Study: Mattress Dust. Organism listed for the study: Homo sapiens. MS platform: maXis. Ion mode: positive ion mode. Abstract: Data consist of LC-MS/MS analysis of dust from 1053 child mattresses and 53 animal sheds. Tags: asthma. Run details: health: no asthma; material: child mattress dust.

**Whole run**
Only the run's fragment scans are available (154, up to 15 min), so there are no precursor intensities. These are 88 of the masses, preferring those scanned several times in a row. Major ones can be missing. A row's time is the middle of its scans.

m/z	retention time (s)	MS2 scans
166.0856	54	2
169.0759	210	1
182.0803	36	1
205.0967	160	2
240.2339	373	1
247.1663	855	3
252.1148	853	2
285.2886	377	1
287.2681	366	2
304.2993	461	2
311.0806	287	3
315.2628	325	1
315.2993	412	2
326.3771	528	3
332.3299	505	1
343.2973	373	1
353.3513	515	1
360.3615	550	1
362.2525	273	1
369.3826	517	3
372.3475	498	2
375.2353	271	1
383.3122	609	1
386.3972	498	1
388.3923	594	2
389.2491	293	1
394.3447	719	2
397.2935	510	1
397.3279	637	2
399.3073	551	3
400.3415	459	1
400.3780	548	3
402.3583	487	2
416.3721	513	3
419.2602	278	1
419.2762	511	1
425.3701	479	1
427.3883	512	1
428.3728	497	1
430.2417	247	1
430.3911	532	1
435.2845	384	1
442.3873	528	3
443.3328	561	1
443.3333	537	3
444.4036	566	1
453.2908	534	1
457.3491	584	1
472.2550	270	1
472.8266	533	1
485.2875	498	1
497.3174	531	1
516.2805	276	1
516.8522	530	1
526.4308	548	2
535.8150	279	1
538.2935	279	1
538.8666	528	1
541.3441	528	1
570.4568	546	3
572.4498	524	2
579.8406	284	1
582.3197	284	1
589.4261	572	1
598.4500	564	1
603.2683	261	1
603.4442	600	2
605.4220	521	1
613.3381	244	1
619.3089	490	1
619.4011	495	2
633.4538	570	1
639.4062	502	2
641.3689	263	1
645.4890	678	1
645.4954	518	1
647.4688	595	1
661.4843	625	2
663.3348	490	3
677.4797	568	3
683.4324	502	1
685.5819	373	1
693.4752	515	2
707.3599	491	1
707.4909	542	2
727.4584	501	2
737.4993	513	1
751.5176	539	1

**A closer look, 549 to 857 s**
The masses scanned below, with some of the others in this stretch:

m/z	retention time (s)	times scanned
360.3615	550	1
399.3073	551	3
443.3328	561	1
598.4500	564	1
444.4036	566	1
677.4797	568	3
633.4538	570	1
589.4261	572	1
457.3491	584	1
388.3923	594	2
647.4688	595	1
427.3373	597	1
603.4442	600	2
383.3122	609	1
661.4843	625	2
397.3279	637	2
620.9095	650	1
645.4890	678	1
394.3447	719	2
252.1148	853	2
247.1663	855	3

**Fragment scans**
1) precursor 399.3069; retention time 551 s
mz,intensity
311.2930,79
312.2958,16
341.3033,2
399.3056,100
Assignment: [M+Na]+ of C21H44O5; a weak lead is 2-[2-[2-(2-tridecan-7-yloxyethoxy)ethoxy]ethoxy]ethanol, CCCCCCC(CCCCCC)OCCOCCOCCOCCO or something close to it. Class: Organooxygen compounds. This ion alone may not settle the call.
Peak formulas, by exact mass:
- 399.3056 C21H44NaO5+ precursor
- 311.2930 C20H39O2+

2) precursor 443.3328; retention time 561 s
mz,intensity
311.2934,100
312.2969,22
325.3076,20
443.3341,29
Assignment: Ion C23H48NaO6+, likely [M+Na]+ of C23H48O6; structure open. Class: Organooxygen compounds. This ion alone may not settle the call.
Peak formulas, by exact mass:
- 443.3341 C23H48NaO6+ precursor
- 325.3076 C21H41O2+
- 311.2934 C20H39O2+

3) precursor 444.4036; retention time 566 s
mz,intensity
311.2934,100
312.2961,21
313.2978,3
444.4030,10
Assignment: Tentative composition C26H54NO4+.
Peak formulas, by exact mass:
- 444.4030 C26H54NO4+ precursor
- 311.2934 C20H39O2+
Candidates for C26H54NO4 [M]+, with the chance of each:
- CCCCCCCCCCCCCCCCCC(=O)OCC[N+](C)(C)CCOCCO (in silico) (0.11)
- not listed (0.89)

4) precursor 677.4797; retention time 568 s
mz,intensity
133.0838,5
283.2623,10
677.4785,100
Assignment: [M+Na]+ of C34H70O11; a weak lead is CCCCCCCCCCCCCCOCCOCCOCCOCCOCCOCCOCCOCCOCCOCCO or something close to it. Class: Organooxygen compounds. This ion alone may not settle the call.
Peak formulas, by exact mass:
- 677.4785 C34H70NaO11+ precursor
- 283.2623 C18H35O2+

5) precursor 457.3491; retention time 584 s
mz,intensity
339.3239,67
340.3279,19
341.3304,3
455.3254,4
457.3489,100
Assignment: Ion C24H50NaO6+, likely [M+Na]+ of C24H50O6; structure open. This ion alone may not settle the call.
Peak formulas, by exact mass:
- 457.3489 C24H50NaO6+ precursor
- 339.3239 C22H43O2+

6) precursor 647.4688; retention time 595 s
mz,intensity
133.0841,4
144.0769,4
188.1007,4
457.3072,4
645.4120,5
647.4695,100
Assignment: Tentative composition C33H68NaO10+. This scan alone may not settle the call.

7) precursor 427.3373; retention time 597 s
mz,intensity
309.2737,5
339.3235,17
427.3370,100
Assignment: [M+Na]+ of C23H48O5; a weak lead is 2-[2-[2-(2-pentadecoxyethoxy)ethoxy]ethoxy]ethanol, CCCCCCCCCCCCCCCOCCOCCOCCOCCO or something close to it. This ion alone may not settle the call.
Peak formulas, by exact mass:
- 427.3370 C23H48NaO5+ precursor
- 339.3235 C22H43O2+
- 309.2737 C18H38NaO2+

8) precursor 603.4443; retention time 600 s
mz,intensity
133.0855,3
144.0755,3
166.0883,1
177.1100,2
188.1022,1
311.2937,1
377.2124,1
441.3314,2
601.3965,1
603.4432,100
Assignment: Ion C31H64NaO9+, likely [M+Na]+ of C31H64O9; structure open. This scan alone may not settle the call.
Peak formulas, by exact mass:
- 603.4432 C31H64NaO9+ precursor
- 377.2124 C16H34NaO8+
- 311.2937 C20H39O2+
Candidates for C31H64O9 [M+Na]+, with the chance of each:
- CCCCCCCCCCCCCOCCOCCOCCOCCOCCOCCOCCOCCOCC (0.12)
- CCCCCCCCCCCCCCCOCCOCCOCCOCCOCCOCCOCCOCCO (0.04)
- CCCCCCCCCCCCOCC(C)OCC(C)OCC(C)OCCOCCOCCOCCOCCO (0.03)
- not listed (0.81)

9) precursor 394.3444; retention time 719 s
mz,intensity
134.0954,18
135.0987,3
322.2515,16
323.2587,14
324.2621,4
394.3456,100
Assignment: [M+H]+ of C28H43N, probably DODPA, CC(C)(C)CC(C)(C)c1ccc(Nc2ccc(C(C)(C)CC(C)(C)C)cc2)cc1. Class: Benzene and substituted derivatives.
Peak formulas, by exact mass:
- 394.3456 C28H44N+ precursor
- 322.2515 C23H32N+ from *C(C)(C)c1ccc(Nc2ccc(C(C)(C)CC(C)(C)C)cc2)cc1
- 134.0954 C9H12N+
Candidates for C28H43N [M+H]+, with the chance of each:
- DODPA, CC(C)(C)CC(C)(C)c1ccc(Nc2ccc(C(C)(C)CC(C)(C)C)cc2)cc1 (0.71)
- CCCCCC(C)(C)c1ccc(Nc2ccc(C(C)(C)CCCCC)cc2)cc1 (0.12)
- CCC(C)(C)C(C)(C)c1ccc(Nc2ccc(C(C)(C)C(C)(C)CC)cc2)cc1 (0.04)
- not listed (0.13)

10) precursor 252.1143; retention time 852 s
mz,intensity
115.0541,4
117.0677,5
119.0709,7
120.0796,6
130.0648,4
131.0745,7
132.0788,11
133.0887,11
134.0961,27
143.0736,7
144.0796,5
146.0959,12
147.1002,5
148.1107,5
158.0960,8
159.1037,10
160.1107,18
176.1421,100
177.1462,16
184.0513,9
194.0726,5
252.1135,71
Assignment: Candidate ion formulas, none certain: C14H19ClNO+, score 0.28.

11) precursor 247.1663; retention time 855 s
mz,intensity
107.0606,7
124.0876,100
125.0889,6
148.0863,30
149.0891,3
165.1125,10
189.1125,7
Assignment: Tentative composition C12H19N6+.
Peak formulas, by exact mass:
- 189.1125 C10H13N4+ loss of C2H6N2
- 165.1125 C8H13N4+ loss of C4H6N2
- 148.0863 C8H10N3+ loss of C4H9N3
- 124.0876 C6H10N3+
- 107.0606 C6H7N2+

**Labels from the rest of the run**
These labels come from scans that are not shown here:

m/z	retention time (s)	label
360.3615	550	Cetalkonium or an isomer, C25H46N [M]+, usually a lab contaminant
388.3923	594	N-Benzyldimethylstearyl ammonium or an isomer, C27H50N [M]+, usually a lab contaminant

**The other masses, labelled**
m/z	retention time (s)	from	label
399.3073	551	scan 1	tentatively 2-[2-[2-(2-tridecan-7-yloxyethoxy)ethoxy]ethoxy]ethanol or an isomer, C21H44O5 [M+Na]+, usually a lab contaminant
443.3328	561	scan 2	probably C23H48O6 [M+Na]+
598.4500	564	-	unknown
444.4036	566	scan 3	tentatively C26H54NO4+
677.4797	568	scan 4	tentatively CCCCCCCCCCCCCCOCCOCCOCCOCCOCCOCCOCCOCCOCCOCCO or an isomer, C34H70O11 [M+Na]+, usually a lab contaminant
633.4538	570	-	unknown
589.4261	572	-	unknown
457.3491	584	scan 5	probably C24H50O6 [M+Na]+
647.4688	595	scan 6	tentatively C33H68NaO10+
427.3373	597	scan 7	tentatively 2-[2-[2-(2-pentadecoxyethoxy)ethoxy]ethoxy]ethanol or an isomer, C23H48O5 [M+Na]+, usually a lab contaminant
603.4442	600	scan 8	probably C31H64O9 [M+Na]+
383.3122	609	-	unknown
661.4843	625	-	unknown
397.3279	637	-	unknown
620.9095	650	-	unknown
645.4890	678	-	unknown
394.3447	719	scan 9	likely DODPA, C28H43N [M+H]+, usually a lab contaminant
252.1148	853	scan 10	unknown
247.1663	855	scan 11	tentatively C12H19N6+